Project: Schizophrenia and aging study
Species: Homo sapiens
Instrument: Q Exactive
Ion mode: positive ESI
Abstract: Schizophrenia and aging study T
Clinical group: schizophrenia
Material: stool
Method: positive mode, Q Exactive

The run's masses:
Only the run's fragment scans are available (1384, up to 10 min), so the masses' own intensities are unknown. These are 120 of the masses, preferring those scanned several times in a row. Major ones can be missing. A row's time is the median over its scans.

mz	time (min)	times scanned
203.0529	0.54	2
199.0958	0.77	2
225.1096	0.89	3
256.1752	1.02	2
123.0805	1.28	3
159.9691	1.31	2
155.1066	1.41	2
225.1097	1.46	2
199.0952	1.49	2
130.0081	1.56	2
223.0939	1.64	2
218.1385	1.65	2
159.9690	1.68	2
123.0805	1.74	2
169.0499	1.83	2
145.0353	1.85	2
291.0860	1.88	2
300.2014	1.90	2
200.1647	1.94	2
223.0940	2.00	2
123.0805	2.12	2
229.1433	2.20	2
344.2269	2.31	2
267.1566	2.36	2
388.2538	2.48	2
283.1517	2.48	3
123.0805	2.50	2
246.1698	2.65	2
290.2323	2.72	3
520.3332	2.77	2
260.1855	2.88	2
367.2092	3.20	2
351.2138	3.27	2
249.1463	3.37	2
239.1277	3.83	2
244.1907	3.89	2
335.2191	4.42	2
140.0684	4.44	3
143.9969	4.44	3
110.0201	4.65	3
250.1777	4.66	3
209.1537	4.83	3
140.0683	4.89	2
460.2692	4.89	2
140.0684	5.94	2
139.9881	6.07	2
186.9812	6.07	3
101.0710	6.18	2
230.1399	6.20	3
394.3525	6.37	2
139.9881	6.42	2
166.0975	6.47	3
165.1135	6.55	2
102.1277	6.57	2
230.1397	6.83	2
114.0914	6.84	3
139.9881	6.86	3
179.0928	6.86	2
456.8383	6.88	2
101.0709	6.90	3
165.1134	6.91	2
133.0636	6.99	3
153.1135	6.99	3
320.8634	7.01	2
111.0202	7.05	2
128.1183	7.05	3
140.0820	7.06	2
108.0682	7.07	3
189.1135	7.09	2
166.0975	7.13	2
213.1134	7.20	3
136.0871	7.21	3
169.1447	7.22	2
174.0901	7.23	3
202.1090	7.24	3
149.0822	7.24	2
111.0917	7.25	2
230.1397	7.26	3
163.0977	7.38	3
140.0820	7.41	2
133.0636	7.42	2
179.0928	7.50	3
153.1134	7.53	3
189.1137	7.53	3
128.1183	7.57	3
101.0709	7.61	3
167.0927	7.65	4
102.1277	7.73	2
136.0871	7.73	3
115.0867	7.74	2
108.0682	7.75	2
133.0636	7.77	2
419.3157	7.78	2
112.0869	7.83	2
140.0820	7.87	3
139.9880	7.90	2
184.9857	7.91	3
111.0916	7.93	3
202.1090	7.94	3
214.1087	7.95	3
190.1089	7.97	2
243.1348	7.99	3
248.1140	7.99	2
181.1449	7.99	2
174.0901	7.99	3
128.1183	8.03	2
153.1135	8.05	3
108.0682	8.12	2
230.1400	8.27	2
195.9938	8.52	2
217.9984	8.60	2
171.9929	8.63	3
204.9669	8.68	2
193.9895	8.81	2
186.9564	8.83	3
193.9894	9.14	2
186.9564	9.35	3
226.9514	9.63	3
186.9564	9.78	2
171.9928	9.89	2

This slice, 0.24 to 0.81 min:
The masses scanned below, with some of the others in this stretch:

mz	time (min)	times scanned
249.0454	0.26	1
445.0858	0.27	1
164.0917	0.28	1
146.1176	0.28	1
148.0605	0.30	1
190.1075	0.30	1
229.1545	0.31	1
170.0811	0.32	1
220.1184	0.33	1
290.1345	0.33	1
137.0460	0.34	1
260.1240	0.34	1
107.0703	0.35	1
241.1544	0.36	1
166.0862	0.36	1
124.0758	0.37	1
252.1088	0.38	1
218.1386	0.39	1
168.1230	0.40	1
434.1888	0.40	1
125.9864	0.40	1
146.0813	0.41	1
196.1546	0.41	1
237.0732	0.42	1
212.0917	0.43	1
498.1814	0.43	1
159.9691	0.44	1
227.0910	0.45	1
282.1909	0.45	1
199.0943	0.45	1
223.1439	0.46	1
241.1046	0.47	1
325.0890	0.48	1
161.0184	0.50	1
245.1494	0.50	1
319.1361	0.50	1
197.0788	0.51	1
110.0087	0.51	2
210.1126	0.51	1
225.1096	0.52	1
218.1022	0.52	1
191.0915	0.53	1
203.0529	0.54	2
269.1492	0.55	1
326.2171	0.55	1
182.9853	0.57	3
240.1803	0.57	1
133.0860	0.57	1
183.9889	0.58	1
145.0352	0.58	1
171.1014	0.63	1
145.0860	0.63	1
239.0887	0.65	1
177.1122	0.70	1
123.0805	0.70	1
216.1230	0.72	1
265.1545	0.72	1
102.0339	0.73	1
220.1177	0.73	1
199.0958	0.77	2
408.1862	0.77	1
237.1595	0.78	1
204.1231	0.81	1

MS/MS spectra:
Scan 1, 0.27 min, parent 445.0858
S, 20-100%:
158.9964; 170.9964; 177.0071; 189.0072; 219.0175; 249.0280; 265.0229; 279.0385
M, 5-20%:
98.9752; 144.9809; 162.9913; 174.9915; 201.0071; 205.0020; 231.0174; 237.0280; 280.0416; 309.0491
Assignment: Ranked ion formulas (unconfirmed): C19H22N2NaO5S2+, score 0.13. Mass differences fit C6H12O6 to 265.0229.

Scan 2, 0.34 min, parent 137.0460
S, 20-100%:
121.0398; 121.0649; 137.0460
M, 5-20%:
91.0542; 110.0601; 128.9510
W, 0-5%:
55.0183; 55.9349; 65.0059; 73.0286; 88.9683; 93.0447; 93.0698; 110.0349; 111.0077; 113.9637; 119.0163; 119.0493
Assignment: Composition C5H5N4O+; not identified further. This scan alone may not settle the call.

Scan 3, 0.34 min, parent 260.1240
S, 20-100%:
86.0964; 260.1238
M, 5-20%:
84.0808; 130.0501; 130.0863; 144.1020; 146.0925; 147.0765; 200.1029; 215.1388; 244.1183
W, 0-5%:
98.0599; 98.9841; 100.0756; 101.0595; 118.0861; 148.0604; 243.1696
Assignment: Likely formula C10H17N3O5 ([M+H]+, ion C10H18N3O5+). (p = 0.93). Class: Carboxylic acids and derivatives.
Fragment ions:
- m/z 84.0808 C5H10N+ (loss of C5H8N2O5)
- m/z 86.0964 C5H12N+ (loss of C5H6N2O5)
- m/z 98.0599 C5H8NO+ (loss of C5H10N2O4)
- m/z 100.0756 C5H10NO+ (loss of C5H8N2O4)
- m/z 101.0595 C5H9O2+ (loss of C5H9N3O3)
- m/z 118.0861 C5H12NO2+ (loss of C5H6N2O3)
- m/z 130.0501 C5H8NO3+ (loss of C5H10N2O2)
- m/z 130.0863 C6H12NO2+ (loss of C4H6N2O3)
- m/z 144.1020 C7H14NO2+ (loss of C3H4N2O3)
- m/z 146.0925 C5H12N3O2+ (loss of C5H6O3)
- m/z 147.0765 C5H11N2O3+ (loss of C5H7NO2)
- m/z 148.0604 C5H10NO4+ (loss of C5H8N2O)
- m/z 200.1029 C8H14N3O3+ (loss of C2H4O2)
- m/z 260.1238 C10H18N3O5+ precursor

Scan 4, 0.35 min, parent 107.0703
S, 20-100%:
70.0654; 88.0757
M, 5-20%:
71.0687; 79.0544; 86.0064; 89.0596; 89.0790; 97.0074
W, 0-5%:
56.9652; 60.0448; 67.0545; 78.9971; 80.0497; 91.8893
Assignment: By mass alone: 89.0596 C4H9O2+, 70.0654 C4H8N+.

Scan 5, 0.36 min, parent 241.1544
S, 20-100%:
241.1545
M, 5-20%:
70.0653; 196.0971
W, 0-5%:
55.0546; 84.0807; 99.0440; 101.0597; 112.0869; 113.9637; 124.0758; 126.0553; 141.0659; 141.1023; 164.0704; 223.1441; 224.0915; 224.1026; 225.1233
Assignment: Likely formula C12H20N2O3 ([M+H]+, ion C12H21N2O3+). (p = 0.85).
Fragment ions:
- m/z 55.0546 C4H7+ (loss of C8H14N2O3)
- m/z 70.0653 C4H8N+ (loss of C8H13NO3)
- m/z 84.0807 C5H10N+ (loss of C7H11NO3)
- m/z 99.0440 C5H7O2+ (loss of C7H14N2O)
- m/z 101.0597 C5H9O2+ (loss of C7H12N2O)
- m/z 124.0758 C7H10NO+ (loss of C5H11NO2)
- m/z 126.0553 C6H8NO2+ (loss of C6H13NO)
- m/z 141.0659 C6H9N2O2+ (loss of C6H12O)
- m/z 141.1023 C7H13N2O+ (loss of C5H8O2)
- m/z 164.0704 C9H10NO2+
- m/z 196.0971 C10H14NO3+ (loss of C2H7N)
- m/z 223.1441 C12H19N2O2+ (loss of H2O)
- m/z 225.1233 C11H17N2O3+ (loss of CH4)
- m/z 241.1545 C12H21N2O3+ precursor

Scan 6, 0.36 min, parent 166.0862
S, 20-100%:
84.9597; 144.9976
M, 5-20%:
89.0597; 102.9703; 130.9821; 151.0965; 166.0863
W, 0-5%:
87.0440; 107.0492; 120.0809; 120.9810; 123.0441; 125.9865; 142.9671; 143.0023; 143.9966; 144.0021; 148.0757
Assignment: Composition C9H12NO2+; not identified further. Much of the strong signal is not assigned to this ion.

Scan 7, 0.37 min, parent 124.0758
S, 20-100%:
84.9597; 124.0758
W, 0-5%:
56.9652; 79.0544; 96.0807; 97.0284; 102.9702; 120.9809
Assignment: Best ion formula, uncertain: C7H10NO+. This scan alone may not settle the call.

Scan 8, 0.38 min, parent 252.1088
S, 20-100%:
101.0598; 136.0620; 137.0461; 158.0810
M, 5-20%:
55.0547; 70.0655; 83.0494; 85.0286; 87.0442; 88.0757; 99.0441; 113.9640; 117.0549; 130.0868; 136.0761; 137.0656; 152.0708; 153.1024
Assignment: [M+H]+ of C10H13N5O3; probably Deoxyadenosine, Nc1ncnc2c1ncn2C1CC(O)C(CO)O1 or a near isomer. (p = 0.80).
Fragment ions:
- m/z 55.0547 C4H7+ (loss of C6H7N5O3)
- m/z 70.0655 C4H8N+ (loss of C6H6N4O3)
- m/z 83.0494 C5H7O+ (loss of C5H7N5O2)
- m/z 85.0286 C4H5O2+ (loss of C6H9N5O)
- m/z 87.0442 C4H7O2+ (loss of C6H7N5O)
- m/z 88.0757 C4H10NO+ (loss of C6H4N4O2)
- m/z 99.0441 C5H7O2+ (loss of C5H7N5O)
- m/z 101.0598 C5H9O2+ (loss of C5H5N5O)
- m/z 117.0549 C5H9O3+ (loss of C5H5N5)
- m/z 130.0868 C6H12NO2+ (loss of C4H2N4O)
- m/z 136.0620 C5H6N5+ (loss of C5H8O3)
- m/z 136.0761 C8H10NO+ (loss of C2H4N4O2)
- m/z 137.0461 C5H5N4O+ (loss of C5H9NO2)
- m/z 152.0708 C8H10NO2+ (loss of C2H4N4O)
- m/z 153.1024 C8H13N2O+ (loss of C2HN3O2)
- m/z 158.0810 C7H12NO3+ (loss of C3H2N4)
Possible structures for C10H13N5O3 [M+H]+ (probability):
- Deoxyadenosine, Nc1ncnc2c1ncn2C1CC(O)C(CO)O1: 0.16
- cordycepin, Nc1ncnc2c1ncn2C1OC(CO)CC1O: 0.09
- 5'-deoxyadenosine, CC1OC(n2cnc3c(N)ncnc32)C(O)C1O: 0.04
- other: 0.71

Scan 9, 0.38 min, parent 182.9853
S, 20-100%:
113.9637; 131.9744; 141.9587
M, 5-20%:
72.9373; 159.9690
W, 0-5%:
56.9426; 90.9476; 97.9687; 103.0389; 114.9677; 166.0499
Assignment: Reads as inorganic or metal-containing ion. (p = 0.80)

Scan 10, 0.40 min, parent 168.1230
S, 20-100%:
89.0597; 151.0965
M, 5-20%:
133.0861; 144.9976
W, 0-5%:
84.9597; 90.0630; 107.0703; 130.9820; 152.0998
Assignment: [M+NH4]+ of C6H14O4, probably Triethylene glycol, OCCOCCOCCO. (p = 0.79). Class: Organooxygen compounds.
Fragment ions:
- m/z 89.0597 C4H9O2+
- m/z 107.0703 C4H11O3+ (loss of C2H7NO)
- m/z 133.0861 C6H13O3+ (loss of H2O + NH3)
- m/z 151.0965 C6H15O4+ (loss of NH3)
Possible structures for C6H14O4 [M+NH4]+ (probability):
- Triethylene glycol, OCCOCCOCCO: 0.79
- other: 0.21

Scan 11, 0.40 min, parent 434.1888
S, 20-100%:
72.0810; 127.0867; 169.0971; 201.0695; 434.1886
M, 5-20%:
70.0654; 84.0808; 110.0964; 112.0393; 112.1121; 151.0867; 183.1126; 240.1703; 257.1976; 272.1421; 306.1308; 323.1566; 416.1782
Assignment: Likely formula C17H31N5O4S2 ([M+H]+, ion C17H32N5O4S2+). (p = 0.87). Class: Carboxylic acids and derivatives.
Fragment ions:
- m/z 70.0654 C4H8N+
- m/z 72.0810 C4H10N+
- m/z 84.0808 C5H10N+
- m/z 110.0964 C7H12N+
- m/z 112.0393 C5H6NO2+
- m/z 112.1121 C7H14N+
- m/z 127.0867 C6H11N2O+
- m/z 151.0867 C8H11N2O+
- m/z 169.0971 C8H13N2O2+
- m/z 183.1126 C9H15N2O2+
- m/z 240.1703 C12H22N3O2+ (loss of C5H10N2O2S2)
- m/z 257.1976 C12H25N4O2+ (loss of C5H7NO2S2)
- m/z 272.1421 C12H22N3O2S+ (loss of C5H10N2O2S)
- m/z 306.1308 C12H24N3O2S2+ (loss of C5H8N2O2)
- m/z 323.1566 C12H27N4O2S2+ (loss of C5H5NO2)
- m/z 416.1782 C17H30N5O3S2+ (loss of H2O)
- m/z 434.1886 C17H32N5O4S2+ precursor

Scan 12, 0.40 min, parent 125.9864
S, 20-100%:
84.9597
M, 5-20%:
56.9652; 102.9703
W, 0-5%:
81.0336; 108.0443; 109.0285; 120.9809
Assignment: Probably not a sample metabolite as such: calcium adduct ion, CaC3H4NO2+. (p = 0.65)

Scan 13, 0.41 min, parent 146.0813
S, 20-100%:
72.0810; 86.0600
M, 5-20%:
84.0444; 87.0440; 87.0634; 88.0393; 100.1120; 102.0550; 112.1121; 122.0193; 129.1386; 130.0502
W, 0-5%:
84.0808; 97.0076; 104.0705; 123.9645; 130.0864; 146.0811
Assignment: Likely formula C6H11NO3 ([M+H]+, ion C6H12NO3+). (p = 0.96).
Fragment ions:
- m/z 72.0810 C4H10N+ (loss of C2H2O3)
- m/z 84.0444 C4H6NO+ (loss of C2H6O2)
- m/z 84.0808 C5H10N+ (loss of CH2O3)
- m/z 86.0600 C4H8NO+ (loss of C2H4O2)
- m/z 87.0440 C4H7O2+ (loss of C2H5NO)
- m/z 88.0393 C3H6NO2+ (loss of C3H6O)
- m/z 102.0550 C4H8NO2+ (loss of C2H4O)
- m/z 130.0502 C5H8NO3+ (loss of CH4)
- m/z 146.0811 C6H12NO3+ precursor
Possible structures for C6H11NO3 [M+H]+ (probability):
- 4-acetamidobutanoate, CC(=O)NCCCC(=O)O: 0.25
- other: 0.75

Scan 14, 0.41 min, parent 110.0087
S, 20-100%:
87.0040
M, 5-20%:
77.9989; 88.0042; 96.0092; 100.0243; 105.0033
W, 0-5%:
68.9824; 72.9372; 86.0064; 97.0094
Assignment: Probably not a sample metabolite as such: magnesium adduct ion, MgC3H4NO2+. (p = 0.94)

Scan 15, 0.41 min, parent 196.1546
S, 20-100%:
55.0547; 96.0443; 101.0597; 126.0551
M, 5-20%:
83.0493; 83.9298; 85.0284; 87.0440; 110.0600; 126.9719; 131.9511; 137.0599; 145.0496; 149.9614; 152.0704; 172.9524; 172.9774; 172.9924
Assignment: Best ion formula, uncertain: C8H22NO4+. The call may need more than this one scan.

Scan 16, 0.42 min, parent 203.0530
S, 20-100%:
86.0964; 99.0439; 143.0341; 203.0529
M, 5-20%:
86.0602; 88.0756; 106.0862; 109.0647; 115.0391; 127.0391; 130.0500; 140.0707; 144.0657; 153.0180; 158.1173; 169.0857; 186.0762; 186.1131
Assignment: By mass alone: 130.0500 C5H8NO3+, 99.0439 C5H7O2+.

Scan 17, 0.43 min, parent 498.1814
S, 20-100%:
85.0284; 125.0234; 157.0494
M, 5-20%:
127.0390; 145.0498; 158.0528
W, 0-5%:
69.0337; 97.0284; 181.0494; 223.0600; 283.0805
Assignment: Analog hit: Orcinol gentiobioside | Cc1cc(O)cc(OC2OC(COC3OC(CO)C(O)C(O)C3O)C(O)C(O)C2O)c1 | [M+NH4]+ | delta +31.9898 | +O2. That gives C19H28O14 ([M+NH4]+). Treat the relationship as a lead only.
Fragment ions:
- m/z 69.0337 C4H5O+
- m/z 85.0284 C4H5O2+
- m/z 97.0284 C5H5O2+
- m/z 127.0390 C6H7O3+
- m/z 145.0498 C6H9O4+
- m/z 157.0494 C7H9O4+
- m/z 181.0494 C9H9O4+
- m/z 223.0600 C11H11O5+

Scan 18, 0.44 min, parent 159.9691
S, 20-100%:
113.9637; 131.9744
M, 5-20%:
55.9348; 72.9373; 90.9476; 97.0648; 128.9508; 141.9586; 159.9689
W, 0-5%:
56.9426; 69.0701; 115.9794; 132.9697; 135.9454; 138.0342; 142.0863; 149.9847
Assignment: Reads as inorganic or metal-containing ion. (p = 0.80)

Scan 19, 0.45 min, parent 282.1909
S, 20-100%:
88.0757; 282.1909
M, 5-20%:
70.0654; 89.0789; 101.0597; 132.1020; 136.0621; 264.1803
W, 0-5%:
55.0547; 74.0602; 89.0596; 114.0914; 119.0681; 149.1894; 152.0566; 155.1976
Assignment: Composition C12H28NO6+; not identified further. (p = 1.00).
Fragment ions:
- m/z 70.0654 C4H8N+
- m/z 88.0757 C4H10NO+ (loss of C8H18O5)
- m/z 101.0597 C5H9O2+
- m/z 132.1020 C6H14NO2+ (loss of C6H14O4)
- m/z 264.1803 C12H26NO5+ (loss of H2O)
- m/z 282.1909 C12H28NO6+ precursor

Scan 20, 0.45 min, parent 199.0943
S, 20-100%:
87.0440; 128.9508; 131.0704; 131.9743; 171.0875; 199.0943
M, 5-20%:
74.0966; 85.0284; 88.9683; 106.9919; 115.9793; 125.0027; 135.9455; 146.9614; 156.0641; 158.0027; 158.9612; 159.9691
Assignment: By mass alone: 171.0875 C6H11N4O2+, 131.0704 C6H11O3+, 87.0440 C4H7O2+.

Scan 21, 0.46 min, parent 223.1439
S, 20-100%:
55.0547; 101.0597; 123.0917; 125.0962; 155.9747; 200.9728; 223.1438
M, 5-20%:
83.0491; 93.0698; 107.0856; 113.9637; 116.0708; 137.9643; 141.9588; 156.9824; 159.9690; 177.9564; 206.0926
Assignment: Best ion formula, uncertain: C12H19N2O2+. (p = 0.81).
Fragment ions:
- m/z 55.0547 C4H7+ (loss of C8H12N2O2)
- m/z 83.0491 C5H7O+ (loss of C7H12N2O)
- m/z 93.0698 C7H9+ (loss of C5H10N2O2)
- m/z 101.0597 C5H9O2+ (loss of C7H10N2)
- m/z 107.0856 C8H11+ (loss of C4H8N2O2)
- m/z 116.0708 C5H10NO2+ (loss of C7H9N)
- m/z 123.0917 C7H11N2+ (loss of C5H8O2)
- m/z 125.0962 C8H13O+ (loss of C4H6N2O)
- m/z 223.1438 C12H19N2O2+ precursor

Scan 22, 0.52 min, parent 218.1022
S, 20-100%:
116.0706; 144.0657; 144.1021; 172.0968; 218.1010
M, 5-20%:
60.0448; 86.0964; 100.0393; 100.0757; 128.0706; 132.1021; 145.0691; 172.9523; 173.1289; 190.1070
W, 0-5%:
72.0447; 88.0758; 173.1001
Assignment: Likely formula C9H15NO5 ([M+H]+, ion C9H16NO5+). (p = 0.96). Class: Carboxylic acids and derivatives.
Fragment ions:
- m/z 60.0448 C2H6NO+ (loss of C7H10O4)
- m/z 72.0447 C3H6NO+ (loss of C6H10O4)
- m/z 86.0964 C5H12N+ (loss of C4H4O5)
- m/z 88.0758 C4H10NO+ (loss of C5H6O4)
- m/z 100.0393 C4H6NO2+ (loss of C5H10O3)
- m/z 100.0757 C5H10NO+ (loss of C4H6O4)
- m/z 116.0706 C5H10NO2+ (loss of C4H6O3)
- m/z 128.0706 C6H10NO2+ (loss of C3H6O3)
- m/z 132.1021 C6H14NO2+ (loss of C3H2O3)
- m/z 144.0657 C6H10NO3+ (loss of C3H6O2)
- m/z 144.1021 C7H14NO2+ (loss of C2H2O3)
- m/z 172.0968 C8H14NO3+ (loss of CH2O2)
- m/z 190.1070 C8H16NO4+ (loss of CO)
- m/z 218.1010 C9H16NO5+ precursor

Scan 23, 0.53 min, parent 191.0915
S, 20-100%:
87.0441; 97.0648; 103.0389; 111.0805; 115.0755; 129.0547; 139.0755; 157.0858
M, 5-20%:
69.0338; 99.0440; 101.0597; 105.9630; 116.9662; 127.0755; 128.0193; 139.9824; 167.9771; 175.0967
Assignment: Best ion formula, uncertain: C8H15O5+.

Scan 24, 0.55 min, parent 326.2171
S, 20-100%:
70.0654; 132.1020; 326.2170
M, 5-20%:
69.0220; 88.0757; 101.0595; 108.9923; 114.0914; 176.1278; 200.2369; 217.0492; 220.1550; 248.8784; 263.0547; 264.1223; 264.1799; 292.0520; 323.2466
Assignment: Likely formula C14H31NO7 ([M+H]+, ion C14H32NO7+). (p = 0.87).
Fragment ions:
- m/z 70.0654 C4H8N+
- m/z 88.0757 C4H10NO+
- m/z 101.0595 C5H9O2+
- m/z 114.0914 C6H12NO+
- m/z 132.1020 C6H14NO2+ (loss of C8H18O5)
- m/z 176.1278 C8H18NO3+ (loss of C6H14O4)
- m/z 220.1550 C10H22NO4+ (loss of C4H10O3)
- m/z 264.1799 C12H26NO5+ (loss of C2H6O2)
- m/z 326.2170 C14H32NO7+ precursor
Possible structures for C14H31NO7 [M+H]+ (probability):
- OCCOCCNCCOCCOCCOCCOCCO: 0.21
- 2-[bis[2-[2-(2-hydroxyethoxy)ethoxy]ethyl]amino]ethanol, OCCOCCOCCN(CCO)CCOCCOCCO: 0.13
- OCCOCCOCCN(CCOCCO)CCOCCO: 0.10
- OCCOCCOCCNCCOCCOCCOCCO: 0.09
- other: 0.47

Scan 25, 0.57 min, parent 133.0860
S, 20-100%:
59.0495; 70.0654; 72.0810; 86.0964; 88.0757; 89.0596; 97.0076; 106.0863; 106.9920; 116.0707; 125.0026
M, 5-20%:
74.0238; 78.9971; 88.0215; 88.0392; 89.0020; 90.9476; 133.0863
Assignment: By mass alone: 89.0596 C4H9O2+, 88.0757 C4H10NO+, 88.0392 C3H6NO2+, 74.0238 C2H4NO2+, 72.0810 C4H10N+, 70.0654 C4H8N+, 59.0495 C3H7O+.

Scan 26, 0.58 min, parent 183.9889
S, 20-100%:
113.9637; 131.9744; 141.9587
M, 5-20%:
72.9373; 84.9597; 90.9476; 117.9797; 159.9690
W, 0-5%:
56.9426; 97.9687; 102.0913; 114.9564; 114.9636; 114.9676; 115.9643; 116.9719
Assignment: Reads as inorganic or metal-containing ion. (p = 0.80)

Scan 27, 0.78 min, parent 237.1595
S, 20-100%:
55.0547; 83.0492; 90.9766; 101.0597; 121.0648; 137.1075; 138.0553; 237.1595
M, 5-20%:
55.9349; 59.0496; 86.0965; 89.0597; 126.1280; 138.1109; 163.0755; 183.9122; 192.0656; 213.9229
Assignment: Composition C13H21N2O2+; not identified further. (p = 0.99).
Fragment ions:
- m/z 55.0547 C4H7+ (loss of C9H14N2O2)
- m/z 59.0496 C3H7O+ (loss of C10H14N2O)
- m/z 83.0492 C5H7O+ (loss of C8H14N2O)
- m/z 86.0965 C5H12N+ (loss of C8H9NO2)
- m/z 101.0597 C5H9O2+ (loss of C8H12N2)
- m/z 121.0648 C8H9O+ (loss of C5H12N2O)
- m/z 126.1280 C8H16N+ (loss of C5H5NO2)
- m/z 137.1075 C8H13N2+ (loss of C5H8O2)
- m/z 138.0553 C7H8NO2+ (loss of C6H13N)
- m/z 163.0755 C10H11O2+ (loss of C3H10N2)
- m/z 237.1595 C13H21N2O2+ precursor

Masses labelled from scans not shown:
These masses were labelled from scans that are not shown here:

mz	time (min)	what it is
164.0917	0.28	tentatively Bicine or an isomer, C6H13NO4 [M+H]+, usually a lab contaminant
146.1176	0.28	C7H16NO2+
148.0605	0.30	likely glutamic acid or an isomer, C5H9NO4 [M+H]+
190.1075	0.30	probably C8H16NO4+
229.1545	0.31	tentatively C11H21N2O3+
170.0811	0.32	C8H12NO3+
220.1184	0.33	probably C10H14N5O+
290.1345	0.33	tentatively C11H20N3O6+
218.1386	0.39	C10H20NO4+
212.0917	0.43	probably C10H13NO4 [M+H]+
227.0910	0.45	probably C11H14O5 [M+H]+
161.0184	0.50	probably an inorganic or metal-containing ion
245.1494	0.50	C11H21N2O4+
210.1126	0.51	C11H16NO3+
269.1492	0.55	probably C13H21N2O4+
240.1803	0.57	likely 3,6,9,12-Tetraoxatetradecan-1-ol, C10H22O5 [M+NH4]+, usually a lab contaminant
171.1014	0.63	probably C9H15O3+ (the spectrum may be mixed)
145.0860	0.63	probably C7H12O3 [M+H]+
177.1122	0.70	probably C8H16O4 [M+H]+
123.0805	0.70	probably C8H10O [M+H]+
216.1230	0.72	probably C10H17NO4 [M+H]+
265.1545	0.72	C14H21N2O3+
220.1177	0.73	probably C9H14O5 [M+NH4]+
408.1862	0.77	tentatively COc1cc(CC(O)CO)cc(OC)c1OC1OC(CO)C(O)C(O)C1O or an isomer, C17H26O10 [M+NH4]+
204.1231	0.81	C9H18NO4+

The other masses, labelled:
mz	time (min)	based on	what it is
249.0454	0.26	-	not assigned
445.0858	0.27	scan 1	not assigned
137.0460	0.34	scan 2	probably C5H5N4O+
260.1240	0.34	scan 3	probably C10H17N3O5 [M+H]+
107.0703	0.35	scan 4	not assigned
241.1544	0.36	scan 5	probably C12H20N2O3 [M+H]+
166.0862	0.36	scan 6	probably C9H12NO2+ (the spectrum may be mixed)
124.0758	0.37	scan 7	tentatively C7H10NO+
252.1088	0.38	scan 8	likely Deoxyadenosine or an isomer, C10H13N5O3 [M+H]+
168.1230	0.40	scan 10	likely Triethylene glycol, C6H14O4 [M+NH4]+, usually a lab contaminant
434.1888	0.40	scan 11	probably C17H31N5O4S2 [M+H]+
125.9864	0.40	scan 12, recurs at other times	probably a calcium adduct ion (perhaps background, or a peak's tail)
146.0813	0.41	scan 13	probably C6H11NO3 [M+H]+
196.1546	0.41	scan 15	tentatively C8H22NO4+
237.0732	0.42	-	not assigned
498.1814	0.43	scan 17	probably C19H28O14 [M+NH4]+
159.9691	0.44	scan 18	probably an inorganic or metal-containing ion
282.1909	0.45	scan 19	C12H28NO6+
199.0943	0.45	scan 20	not assigned
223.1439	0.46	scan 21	tentatively C12H19N2O2+
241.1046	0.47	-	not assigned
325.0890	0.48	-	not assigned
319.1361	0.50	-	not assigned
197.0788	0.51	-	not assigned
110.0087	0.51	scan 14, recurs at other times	probably a magnesium adduct ion (perhaps background, or a peak's tail)
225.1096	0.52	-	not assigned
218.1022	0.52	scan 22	probably C9H15NO5 [M+H]+
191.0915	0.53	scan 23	tentatively C8H15O5+
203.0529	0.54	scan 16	not assigned
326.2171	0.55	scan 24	probably C14H31NO7 [M+H]+
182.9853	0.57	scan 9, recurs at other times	probably an inorganic or metal-containing ion (perhaps background, or a peak's tail)
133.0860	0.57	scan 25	not assigned
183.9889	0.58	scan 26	probably an inorganic or metal-containing ion
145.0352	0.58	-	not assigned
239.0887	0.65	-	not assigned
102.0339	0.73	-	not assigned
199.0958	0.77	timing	probably [M+H-NH3]+ of the molecule that gives 216.1230 (C10H17NO4)
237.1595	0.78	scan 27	C13H21N2O2+

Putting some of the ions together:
- At 0.72 min, 2 masses probably come from one molecule, C10H17NO4: 216.1230 [M+H]+ and 199.0958 [M+H-NH3]+.